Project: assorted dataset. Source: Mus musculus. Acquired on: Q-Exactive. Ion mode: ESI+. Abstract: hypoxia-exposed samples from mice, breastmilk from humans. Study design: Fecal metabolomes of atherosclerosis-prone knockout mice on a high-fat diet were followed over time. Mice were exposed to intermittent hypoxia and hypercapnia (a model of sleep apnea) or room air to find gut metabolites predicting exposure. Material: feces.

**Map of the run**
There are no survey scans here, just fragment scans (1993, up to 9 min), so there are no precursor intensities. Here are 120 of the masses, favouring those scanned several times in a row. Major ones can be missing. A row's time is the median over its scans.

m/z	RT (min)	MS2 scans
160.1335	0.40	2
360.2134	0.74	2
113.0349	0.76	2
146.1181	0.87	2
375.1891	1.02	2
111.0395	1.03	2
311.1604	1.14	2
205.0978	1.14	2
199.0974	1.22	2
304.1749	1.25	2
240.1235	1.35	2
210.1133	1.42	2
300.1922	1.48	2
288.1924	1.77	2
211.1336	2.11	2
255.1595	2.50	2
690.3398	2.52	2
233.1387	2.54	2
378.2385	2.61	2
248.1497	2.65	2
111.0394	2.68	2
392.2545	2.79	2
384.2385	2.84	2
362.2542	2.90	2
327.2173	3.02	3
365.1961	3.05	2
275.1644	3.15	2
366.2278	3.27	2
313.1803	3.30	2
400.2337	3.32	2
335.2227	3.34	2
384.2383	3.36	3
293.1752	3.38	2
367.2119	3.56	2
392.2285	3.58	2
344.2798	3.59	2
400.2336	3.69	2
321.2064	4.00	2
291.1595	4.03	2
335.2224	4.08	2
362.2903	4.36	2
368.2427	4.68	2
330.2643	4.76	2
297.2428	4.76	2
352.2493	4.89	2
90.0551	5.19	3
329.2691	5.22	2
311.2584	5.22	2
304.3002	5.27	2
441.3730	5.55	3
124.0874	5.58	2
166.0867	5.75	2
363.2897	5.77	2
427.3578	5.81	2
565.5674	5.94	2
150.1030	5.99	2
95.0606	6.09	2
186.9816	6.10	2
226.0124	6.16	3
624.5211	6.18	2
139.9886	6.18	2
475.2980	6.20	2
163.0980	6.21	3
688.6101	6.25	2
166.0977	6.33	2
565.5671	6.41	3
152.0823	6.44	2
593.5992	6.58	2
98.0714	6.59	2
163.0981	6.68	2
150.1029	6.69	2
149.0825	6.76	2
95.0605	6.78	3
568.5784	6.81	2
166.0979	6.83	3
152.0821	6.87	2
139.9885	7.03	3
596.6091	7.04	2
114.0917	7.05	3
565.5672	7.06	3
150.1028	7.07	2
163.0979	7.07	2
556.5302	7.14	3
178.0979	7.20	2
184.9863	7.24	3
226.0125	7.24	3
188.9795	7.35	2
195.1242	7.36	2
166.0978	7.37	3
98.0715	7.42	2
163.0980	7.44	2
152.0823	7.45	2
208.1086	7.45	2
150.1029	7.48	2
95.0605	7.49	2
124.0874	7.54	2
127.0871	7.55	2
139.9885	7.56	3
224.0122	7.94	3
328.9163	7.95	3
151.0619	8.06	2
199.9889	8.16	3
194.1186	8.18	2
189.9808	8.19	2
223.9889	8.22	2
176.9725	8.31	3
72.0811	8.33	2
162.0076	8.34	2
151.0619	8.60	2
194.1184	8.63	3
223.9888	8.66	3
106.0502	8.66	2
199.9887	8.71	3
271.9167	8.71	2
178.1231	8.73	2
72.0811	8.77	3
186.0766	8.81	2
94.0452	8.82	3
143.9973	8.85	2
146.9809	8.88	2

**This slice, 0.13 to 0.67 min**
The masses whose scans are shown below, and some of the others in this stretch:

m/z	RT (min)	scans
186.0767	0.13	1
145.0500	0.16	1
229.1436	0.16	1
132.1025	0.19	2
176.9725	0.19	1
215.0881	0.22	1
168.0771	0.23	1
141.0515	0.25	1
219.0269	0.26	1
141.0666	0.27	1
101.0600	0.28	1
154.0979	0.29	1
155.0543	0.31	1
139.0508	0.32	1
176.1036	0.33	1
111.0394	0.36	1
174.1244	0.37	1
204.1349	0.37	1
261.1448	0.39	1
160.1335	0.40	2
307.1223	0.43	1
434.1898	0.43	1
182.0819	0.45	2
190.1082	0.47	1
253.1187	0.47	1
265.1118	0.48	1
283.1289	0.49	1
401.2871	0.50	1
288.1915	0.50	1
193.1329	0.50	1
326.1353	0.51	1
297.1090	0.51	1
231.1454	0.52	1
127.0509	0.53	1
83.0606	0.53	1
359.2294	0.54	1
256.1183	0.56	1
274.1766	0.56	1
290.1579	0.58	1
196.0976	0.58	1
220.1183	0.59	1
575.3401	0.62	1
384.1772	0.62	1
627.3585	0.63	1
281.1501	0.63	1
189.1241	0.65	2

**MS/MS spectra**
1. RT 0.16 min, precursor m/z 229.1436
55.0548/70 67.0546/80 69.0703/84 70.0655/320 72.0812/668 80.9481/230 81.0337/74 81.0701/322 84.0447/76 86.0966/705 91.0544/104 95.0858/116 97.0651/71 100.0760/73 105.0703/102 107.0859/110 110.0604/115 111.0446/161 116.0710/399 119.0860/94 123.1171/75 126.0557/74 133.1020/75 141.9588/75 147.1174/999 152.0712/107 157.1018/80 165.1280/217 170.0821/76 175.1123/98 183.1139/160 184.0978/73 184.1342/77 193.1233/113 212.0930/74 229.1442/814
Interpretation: Mass differences fit 2 H2O to 193.1233, CH2O2 + H2O to 165.1280. Small ions: 170.0821 C8H12NO3+, 165.1280 C11H17O+, 123.1171 C9H15+, 111.0446 C6H7O2+, 107.0859 C8H11+, 97.0651 C6H9O+, 95.0858 C7H11+, 86.0966 C5H12N+, 81.0701 C6H9+, 81.0337 C5H5O+, 72.0812 C4H10N+, 70.0655 C4H8N+, 69.0703 C5H9+, 67.0546 C5H7+, 55.0548 C4H7+. Often a marker: 86.0966 (leucine or isoleucine immonium), 70.0655 (proline immonium); isomers are possible. Formula: undetermined. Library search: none.

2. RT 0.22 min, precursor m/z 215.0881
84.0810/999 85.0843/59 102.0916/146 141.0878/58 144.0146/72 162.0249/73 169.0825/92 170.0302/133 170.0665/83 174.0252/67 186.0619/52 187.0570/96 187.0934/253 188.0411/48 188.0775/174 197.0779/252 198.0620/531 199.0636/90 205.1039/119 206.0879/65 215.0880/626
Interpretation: Mass differences fit NH3 to 198.0620, H2O to 197.0779, HCN to 188.0775, CO to 187.0934. Formula: undetermined. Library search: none.

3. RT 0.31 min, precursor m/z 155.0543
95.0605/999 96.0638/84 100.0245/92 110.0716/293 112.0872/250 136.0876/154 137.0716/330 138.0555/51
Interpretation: Tentative composition C3H8N4NaO2+. This spectrum alone may not be enough to confirm it. Much of the strong signal is not assigned to this ion.

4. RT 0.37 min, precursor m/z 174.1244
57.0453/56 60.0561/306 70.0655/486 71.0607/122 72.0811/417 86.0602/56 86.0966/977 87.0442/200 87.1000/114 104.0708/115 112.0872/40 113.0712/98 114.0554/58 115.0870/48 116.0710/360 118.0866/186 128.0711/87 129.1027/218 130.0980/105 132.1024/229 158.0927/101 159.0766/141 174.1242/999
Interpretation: C7H16N3O2+; most likely C7H15N3O2 as [M+H]+. No structure assigned.
Fragment ions: 174.1242 C7H16N3O2+ precursor; 158.0927 C6H12N3O2+; 132.1024 C6H14NO2+; 130.0980 C5H12N3O+; 129.1027 C6H13N2O+; 128.0711 C6H10NO2+; 118.0866 C5H12NO2+; 116.0710 C5H10NO2+; 115.0870 C5H11N2O+; 114.0554 C5H8NO2+; 113.0712 C5H9N2O+; 112.0872 C5H10N3+; 104.0708 C4H10NO2+; 87.0442 C4H7O2+; 86.0966 C5H12N+; 86.0602 C4H8NO+; 72.0811 C4H10N+; 71.0607 C3H7N2+; 70.0655 C4H8N+; 57.0453 C2H5N2+

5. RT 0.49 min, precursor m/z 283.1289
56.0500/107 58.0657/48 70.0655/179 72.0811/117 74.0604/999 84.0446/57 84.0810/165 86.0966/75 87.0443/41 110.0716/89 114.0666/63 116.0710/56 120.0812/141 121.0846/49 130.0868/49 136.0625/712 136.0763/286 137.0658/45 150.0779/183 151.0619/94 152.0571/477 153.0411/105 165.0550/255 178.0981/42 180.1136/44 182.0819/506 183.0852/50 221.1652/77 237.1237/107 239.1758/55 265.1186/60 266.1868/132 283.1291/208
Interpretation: Tentatively Thr-Tyr, CC(O)C(N)C(=O)NC(Cc1ccc(O)cc1)C(=O)O or a related isomer (C13H18N2O5, [M+H]+). Class: Carboxylic acids and derivatives.
Fragment ions: 283.1291 C13H19N2O5+ precursor; 265.1186 C13H17N2O4+; 237.1237 C12H17N2O3+; 182.0819 C9H12NO3+; 165.0550 C9H9O3+; 136.0763 C8H10NO+; 130.0868 C6H12NO2+; 120.0812 C8H10N+; 116.0710 C5H10NO2+; 87.0443 C4H7O2+; 86.0966 C5H12N+; 84.0810 C5H10N+; 84.0446 C4H6NO+; 74.0604 C3H8NO+; 72.0811 C4H10N+; 70.0655 C4H8N+; 58.0657 C3H8N+; 56.0500 C3H6N+

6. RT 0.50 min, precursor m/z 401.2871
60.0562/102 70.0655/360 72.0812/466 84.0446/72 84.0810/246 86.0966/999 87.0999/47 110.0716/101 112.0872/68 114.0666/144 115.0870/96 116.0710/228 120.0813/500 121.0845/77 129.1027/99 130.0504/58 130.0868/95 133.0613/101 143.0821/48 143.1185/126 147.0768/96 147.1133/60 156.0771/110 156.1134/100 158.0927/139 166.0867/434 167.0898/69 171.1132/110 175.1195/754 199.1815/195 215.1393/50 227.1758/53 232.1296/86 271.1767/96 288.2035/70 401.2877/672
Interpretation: Tentatively Arg-Ile-Leu, CCC(C)C(NC(=O)C(N)CCCN=C(N)N)C(=O)NC(CC(C)C)C(=O)O or a related isomer (C18H36N6O4, [M+H]+). Class: Polypeptides.
Fragment ions: 401.2877 C18H37N6O4+ precursor; 288.2035 C12H26N5O3+; 271.1767 C12H23N4O3+; 232.1296 C9H18N3O4+; 227.1758 C12H23N2O2+; 215.1393 C10H19N2O3+; 199.1815 C11H23N2O+; 175.1195 C6H15N4O2+; 171.1132 C8H15N2O2+; 166.0867 C9H12NO2+; 158.0927 C6H12N3O2+; 156.1134 C7H14N3O+; 156.0771 C6H10N3O2+; 147.1133 C6H15N2O2+; 147.0768 C5H11N2O3+; 143.1185 C7H15N2O+; 143.0821 C6H11N2O2+; 133.0613 C4H9N2O3+; 130.0868 C6H12NO2+; 130.0504 C5H8NO3+; 129.1027 C6H13N2O+; 120.0813 C8H10N+; 116.0710 C5H10NO2+; 115.0870 C5H11N2O+; 114.0666 C4H8N3O+; 112.0872 C5H10N3+; 110.0716 C5H8N3+; 86.0966 C5H12N+; 84.0810 C5H10N+; 84.0446 C4H6NO+; 72.0812 C4H10N+; 70.0655 C4H8N+

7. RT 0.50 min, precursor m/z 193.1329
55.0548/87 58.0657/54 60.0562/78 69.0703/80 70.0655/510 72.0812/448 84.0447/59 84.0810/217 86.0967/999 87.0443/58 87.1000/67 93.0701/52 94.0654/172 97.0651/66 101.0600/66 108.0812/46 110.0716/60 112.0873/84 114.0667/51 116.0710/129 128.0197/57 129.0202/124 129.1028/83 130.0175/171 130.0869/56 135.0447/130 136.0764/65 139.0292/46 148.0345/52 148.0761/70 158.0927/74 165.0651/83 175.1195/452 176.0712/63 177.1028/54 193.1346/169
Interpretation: Tentative composition C11H17N2O+.
Fragment ions: 193.1346 C11H17N2O+ precursor; 177.1028 C10H13N2O+; 148.0761 C9H10NO+; 136.0764 C8H10NO+; 129.1028 C6H13N2O+; 108.0812 C7H10N+; 97.0651 C6H9O+; 94.0654 C6H8N+; 93.0701 C7H9+; 86.0967 C5H12N+; 84.0810 C5H10N+; 84.0447 C4H6NO+; 72.0812 C4H10N+; 70.0655 C4H8N+; 69.0703 C5H9+; 58.0657 C3H8N+; 55.0548 C4H7+

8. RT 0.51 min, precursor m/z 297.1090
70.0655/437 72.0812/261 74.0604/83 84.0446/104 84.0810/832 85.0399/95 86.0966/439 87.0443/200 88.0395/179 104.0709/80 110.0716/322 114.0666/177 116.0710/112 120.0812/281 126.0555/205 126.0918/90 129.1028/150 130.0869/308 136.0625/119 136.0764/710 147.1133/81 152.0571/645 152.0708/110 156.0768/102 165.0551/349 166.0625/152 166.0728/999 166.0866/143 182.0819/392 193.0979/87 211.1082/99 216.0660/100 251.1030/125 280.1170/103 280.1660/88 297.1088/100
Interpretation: Composition C13H17N2O6+; not identified further. Class: Carboxylic acids and derivatives.
Fragment ions: 297.1088 C13H17N2O6+ precursor; 251.1030 C12H15N2O4+; 216.0660 C12H10NO3+; 211.1082 C10H15N2O3+; 193.0979 C10H13N2O2+; 182.0819 C9H12NO3+; 166.0866 C9H12NO2+; 166.0625 C9H10O3+•; 165.0551 C9H9O3+; 152.0708 C8H10NO2+; 136.0764 C8H10NO+; 130.0869 C6H12NO2+; 129.1028 C6H13N2O+; 126.0918 C7H12NO+; 126.0555 C6H8NO2+; 120.0812 C8H10N+; 116.0710 C5H10NO2+; 104.0709 C4H10NO2+; 88.0395 C3H6NO2+; 87.0443 C4H7O2+; 86.0966 C5H12N+; 85.0399 C3H5N2O+; 84.0810 C5H10N+; 84.0446 C4H6NO+; 74.0604 C3H8NO+; 72.0812 C4H10N+; 70.0655 C4H8N+

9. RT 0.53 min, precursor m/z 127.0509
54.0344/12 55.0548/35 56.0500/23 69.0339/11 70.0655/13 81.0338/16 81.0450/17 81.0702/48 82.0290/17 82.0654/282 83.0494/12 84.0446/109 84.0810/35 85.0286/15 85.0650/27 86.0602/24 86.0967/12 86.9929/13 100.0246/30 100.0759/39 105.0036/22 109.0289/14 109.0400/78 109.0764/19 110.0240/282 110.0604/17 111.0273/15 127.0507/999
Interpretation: Likely Thymine, Cc1cnc(O)nc1O (C5H6N2O2, [M+H]+). Class: Diazines.
Possible structures for C5H6N2O2 [M+H]+ (probability): 0.85 Thymine, Cc1cnc(O)nc1O; 0.15 not listed
Fragment ions: 127.0507 C5H7N2O2+ precursor; 110.0240 C5H4NO2+; 109.0400 C5H5N2O+; 85.0286 C4H5O2+; 84.0446 C4H6NO+; 82.0290 C4H4NO+; 81.0450 C4H5N2+; 69.0339 C4H5O+; 56.0500 C3H6N+; 55.0548 C4H7+; 54.0344 C3H4N+

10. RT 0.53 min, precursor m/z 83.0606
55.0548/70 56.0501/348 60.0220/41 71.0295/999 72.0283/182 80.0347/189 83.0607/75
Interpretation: C4H7N2+; most likely C4H6N2 as [M+H]+. No structure assigned. Much of the strong signal is not assigned to this ion.

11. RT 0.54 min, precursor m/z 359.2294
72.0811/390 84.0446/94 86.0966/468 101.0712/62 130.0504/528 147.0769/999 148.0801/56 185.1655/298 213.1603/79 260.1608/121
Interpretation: C16H31N4O5+; most likely C16H30N4O5 as [M+H]+. No structure assigned. Class: Polypeptides.
Possible structures for C16H30N4O5 [M+H]+ (probability): 0.21 Val-Leu-Gln, CC(C)CC(NC(=O)C(N)C(C)C)C(=O)NC(CCC(N)=O)C(=O)O; 0.12 Val-Ile-Gln, CCC(C)C(NC(=O)C(N)C(C)C)C(=O)NC(CCC(N)=O)C(=O)O; 0.67 not listed
Fragment ions: 260.1608 C11H22N3O4+; 213.1603 C11H21N2O2+; 185.1655 C10H21N2O+; 147.0769 C5H11N2O3+; 130.0504 C5H8NO3+; 101.0712 C4H9N2O+; 86.0966 C5H12N+; 84.0446 C4H6NO+; 72.0811 C4H10N+

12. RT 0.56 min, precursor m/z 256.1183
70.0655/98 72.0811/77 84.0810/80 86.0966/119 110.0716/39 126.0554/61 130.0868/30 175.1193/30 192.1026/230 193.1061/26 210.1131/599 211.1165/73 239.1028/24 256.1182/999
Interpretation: C12H18NO5+; most likely C12H17NO5 as [M+H]+. No structure assigned. Class: Carboxylic acids and derivatives.
Fragment ions: 256.1182 C12H18NO5+ precursor; 210.1131 C11H16NO3+; 192.1026 C11H14NO2+; 130.0868 C6H12NO2+; 126.0554 C6H8NO2+; 86.0966 C5H12N+; 84.0810 C5H10N+; 72.0811 C4H10N+; 70.0655 C4H8N+

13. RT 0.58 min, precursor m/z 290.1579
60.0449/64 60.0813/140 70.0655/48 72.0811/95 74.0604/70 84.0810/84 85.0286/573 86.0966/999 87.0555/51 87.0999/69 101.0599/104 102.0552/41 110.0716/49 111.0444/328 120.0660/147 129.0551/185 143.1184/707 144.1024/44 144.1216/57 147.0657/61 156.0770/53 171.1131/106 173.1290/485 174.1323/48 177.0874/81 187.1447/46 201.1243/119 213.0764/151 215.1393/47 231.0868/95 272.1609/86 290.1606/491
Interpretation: Small ions: 173.1290 C8H17N2O2+, 171.1131 C8H15N2O2+, 156.0770 C6H10N3O2+, 143.1184 C7H15N2O+, 120.0660 C4H10NO3+, 87.0555 C3H7N2O+, 86.0966 C5H12N+, 85.0286 C4H5O2+, 84.0810 C5H10N+, 74.0604 C3H8NO+, 72.0811 C4H10N+, 60.0813 C3H10N+, 60.0449 C2H6NO+. Often a marker: 86.0966 (leucine or isoleucine immonium), 85.0286 (the acylcarnitine marker); isomers are possible. Formula: undetermined. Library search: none.

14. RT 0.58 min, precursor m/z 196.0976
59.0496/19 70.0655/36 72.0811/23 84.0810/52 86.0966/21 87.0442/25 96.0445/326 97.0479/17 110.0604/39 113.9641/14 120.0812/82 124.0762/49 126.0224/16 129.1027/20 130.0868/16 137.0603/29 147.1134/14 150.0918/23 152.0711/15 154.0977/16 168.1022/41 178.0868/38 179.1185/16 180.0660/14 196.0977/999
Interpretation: Tentative composition C10H14NO3+.
Fragment ions: 196.0977 C10H14NO3+ precursor; 180.0660 C9H10NO3+; 178.0868 C10H12NO2+; 168.1022 C9H14NO2+; 152.0711 C8H10NO2+; 150.0918 C9H12NO+; 137.0603 C8H9O2+; 130.0868 C6H12NO2+; 124.0762 C7H10NO+; 120.0812 C8H10N+; 110.0604 C6H8NO+; 96.0445 C5H6NO+; 87.0442 C4H7O2+; 84.0810 C5H10N+; 72.0811 C4H10N+; 70.0655 C4H8N+; 59.0496 C3H7O+

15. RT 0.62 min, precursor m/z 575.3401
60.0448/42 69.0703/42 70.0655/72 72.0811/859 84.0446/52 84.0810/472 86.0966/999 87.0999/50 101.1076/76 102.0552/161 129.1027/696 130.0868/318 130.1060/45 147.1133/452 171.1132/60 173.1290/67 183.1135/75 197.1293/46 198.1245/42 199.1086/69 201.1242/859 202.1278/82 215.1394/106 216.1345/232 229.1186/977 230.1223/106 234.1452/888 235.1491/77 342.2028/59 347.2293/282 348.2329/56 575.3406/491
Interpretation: C25H47N6O9+; most likely C25H46N6O9 as [M+H]+. No structure assigned. Class: Carboxylic acids and derivatives.
Possible structures for C25H46N6O9 [M+H]+ (probability): 0.13 CCC(C)C(NC(=O)C(CCC(=O)O)NC(=O)C(N)C(C)C)C(=O)NC(CO)C(=O)NC(CCCCN)C(=O)O (in silico); 0.87 not listed
Fragment ions: 575.3406 C25H47N6O9+ precursor; 347.2293 C15H31N4O5+; 342.2028 C16H28N3O5+; 234.1452 C9H20N3O4+; 229.1186 C10H17N2O4+; 216.1345 C9H18N3O3+; 215.1394 C10H19N2O3+; 201.1242 C9H17N2O3+; 199.1086 C9H15N2O3+; 198.1245 C9H16N3O2+; 197.1293 C10H17N2O2+; 183.1135 C9H15N2O2+; 173.1290 C8H17N2O2+; 171.1132 C8H15N2O2+; 147.1133 C6H15N2O2+; 130.0868 C6H12NO2+; 129.1027 C6H13N2O+; 102.0552 C4H8NO2+; 101.1076 C5H13N2+; 86.0966 C5H12N+; 84.0810 C5H10N+; 84.0446 C4H6NO+; 72.0811 C4H10N+; 70.0655 C4H8N+; 69.0703 C5H9+; 60.0448 C2H6NO+

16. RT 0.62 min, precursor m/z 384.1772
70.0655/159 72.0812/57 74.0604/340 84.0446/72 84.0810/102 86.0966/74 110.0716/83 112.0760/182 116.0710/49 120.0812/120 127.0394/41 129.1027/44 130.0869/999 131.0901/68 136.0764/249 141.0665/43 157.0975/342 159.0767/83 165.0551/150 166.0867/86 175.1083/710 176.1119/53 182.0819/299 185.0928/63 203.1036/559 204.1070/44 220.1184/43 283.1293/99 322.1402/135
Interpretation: [M+H]+ of C17H25N3O7; probably Thr-Thr-Tyr, CC(O)C(N)C(=O)NC(C(=O)NC(Cc1ccc(O)cc1)C(=O)O)C(C)O or a near isomer.
Fragment ions: 322.1402 C15H20N3O5+; 283.1293 C13H19N2O5+; 220.1184 C9H18NO5+; 203.1036 C8H15N2O4+; 185.0928 C8H13N2O3+; 182.0819 C9H12NO3+; 175.1083 C7H15N2O3+; 166.0867 C9H12NO2+; 165.0551 C9H9O3+; 159.0767 C6H11N2O3+; 157.0975 C7H13N2O2+; 141.0665 C6H9N2O2+; 136.0764 C8H10NO+; 130.0869 C6H12NO2+; 129.1027 C6H13N2O+; 127.0394 C6H7O3+; 120.0812 C8H10N+; 116.0710 C5H10NO2+; 112.0760 C6H10NO+; 110.0716 C5H8N3+; 86.0966 C5H12N+; 84.0810 C5H10N+; 84.0446 C4H6NO+; 74.0604 C3H8NO+; 72.0812 C4H10N+; 70.0655 C4H8N+

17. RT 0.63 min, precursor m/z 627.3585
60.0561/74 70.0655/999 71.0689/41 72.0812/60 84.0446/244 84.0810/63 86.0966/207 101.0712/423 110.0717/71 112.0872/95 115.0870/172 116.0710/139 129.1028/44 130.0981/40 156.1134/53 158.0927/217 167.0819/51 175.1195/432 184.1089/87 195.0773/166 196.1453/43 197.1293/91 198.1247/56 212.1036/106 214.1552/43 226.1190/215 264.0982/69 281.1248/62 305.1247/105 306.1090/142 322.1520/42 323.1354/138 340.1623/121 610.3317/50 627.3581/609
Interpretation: C26H47N10O8+; most likely C26H46N10O8 as [M+H]+. No structure assigned. Class: Polypeptides.
Fragment ions: 627.3581 C26H47N10O8+ precursor; 610.3317 C26H44N9O8+; 340.1623 C14H22N5O5+; 323.1354 C14H19N4O5+; 322.1520 C14H20N5O4+; 306.1090 C14H16N3O5+; 264.0982 C12H14N3O4+; 226.1190 C10H16N3O3+; 214.1552 C10H20N3O2+; 212.1036 C9H14N3O3+; 198.1247 C9H16N3O2+; 197.1293 C10H17N2O2+; 196.1453 C10H18N3O+; 195.0773 C9H11N2O3+; 184.1089 C8H14N3O2+; 175.1195 C6H15N4O2+; 167.0819 C8H11N2O2+; 158.0927 C6H12N3O2+; 156.1134 C7H14N3O+; 130.0981 C5H12N3O+; 129.1028 C6H13N2O+; 116.0710 C5H10NO2+; 115.0870 C5H11N2O+; 112.0872 C5H10N3+; 110.0717 C5H8N3+; 101.0712 C4H9N2O+; 86.0966 C5H12N+; 84.0810 C5H10N+; 84.0446 C4H6NO+; 72.0812 C4H10N+; 70.0655 C4H8N+

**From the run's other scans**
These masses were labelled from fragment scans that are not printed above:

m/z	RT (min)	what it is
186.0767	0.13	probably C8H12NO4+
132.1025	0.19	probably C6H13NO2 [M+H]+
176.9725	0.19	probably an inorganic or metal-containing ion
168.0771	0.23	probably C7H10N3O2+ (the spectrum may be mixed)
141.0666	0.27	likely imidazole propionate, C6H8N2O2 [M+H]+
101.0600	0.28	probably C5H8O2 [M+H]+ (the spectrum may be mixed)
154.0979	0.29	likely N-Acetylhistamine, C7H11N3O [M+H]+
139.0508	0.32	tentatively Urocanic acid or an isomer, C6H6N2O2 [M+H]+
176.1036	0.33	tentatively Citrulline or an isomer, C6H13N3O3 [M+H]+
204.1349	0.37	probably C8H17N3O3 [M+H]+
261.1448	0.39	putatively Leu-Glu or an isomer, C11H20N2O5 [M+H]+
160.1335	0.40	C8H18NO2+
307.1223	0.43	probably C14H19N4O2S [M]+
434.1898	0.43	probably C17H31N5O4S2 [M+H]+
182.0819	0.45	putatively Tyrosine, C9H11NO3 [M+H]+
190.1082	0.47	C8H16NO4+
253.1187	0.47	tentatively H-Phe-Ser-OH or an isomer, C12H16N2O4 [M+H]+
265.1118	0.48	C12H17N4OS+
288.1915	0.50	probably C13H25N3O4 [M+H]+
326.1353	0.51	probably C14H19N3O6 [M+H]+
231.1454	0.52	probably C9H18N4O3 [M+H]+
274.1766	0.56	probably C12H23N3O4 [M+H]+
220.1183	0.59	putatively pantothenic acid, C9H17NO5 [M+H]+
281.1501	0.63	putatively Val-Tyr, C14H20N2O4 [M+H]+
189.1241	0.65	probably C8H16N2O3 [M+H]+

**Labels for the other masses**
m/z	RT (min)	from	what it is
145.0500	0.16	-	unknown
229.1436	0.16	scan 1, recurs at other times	unknown (perhaps background, or a peak's tail)
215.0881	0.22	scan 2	unknown
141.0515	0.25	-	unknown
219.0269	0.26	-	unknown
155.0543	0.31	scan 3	tentatively C3H8N4NaO2+ (the spectrum may be mixed)
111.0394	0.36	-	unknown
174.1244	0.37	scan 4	probably C7H15N3O2 [M+H]+
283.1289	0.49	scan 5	tentatively Thr-Tyr or an isomer, C13H18N2O5 [M+H]+
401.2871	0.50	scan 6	tentatively Arg-Ile-Leu or an isomer, C18H36N6O4 [M+H]+
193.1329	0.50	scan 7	tentatively C11H17N2O+
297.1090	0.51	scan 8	C13H17N2O6+
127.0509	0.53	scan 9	likely Thymine, C5H6N2O2 [M+H]+
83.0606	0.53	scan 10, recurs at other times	probably C4H6N2 [M+H]+ (the spectrum may be mixed) (perhaps background, or a peak's tail)
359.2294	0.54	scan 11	probably C16H30N4O5 [M+H]+
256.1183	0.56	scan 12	probably C12H17NO5 [M+H]+
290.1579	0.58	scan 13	unknown
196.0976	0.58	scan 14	tentatively C10H14NO3+
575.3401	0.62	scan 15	probably C25H46N6O9 [M+H]+
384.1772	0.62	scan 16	likely Thr-Thr-Tyr or an isomer, C17H25N3O7 [M+H]+
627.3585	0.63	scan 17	probably C26H46N10O8 [M+H]+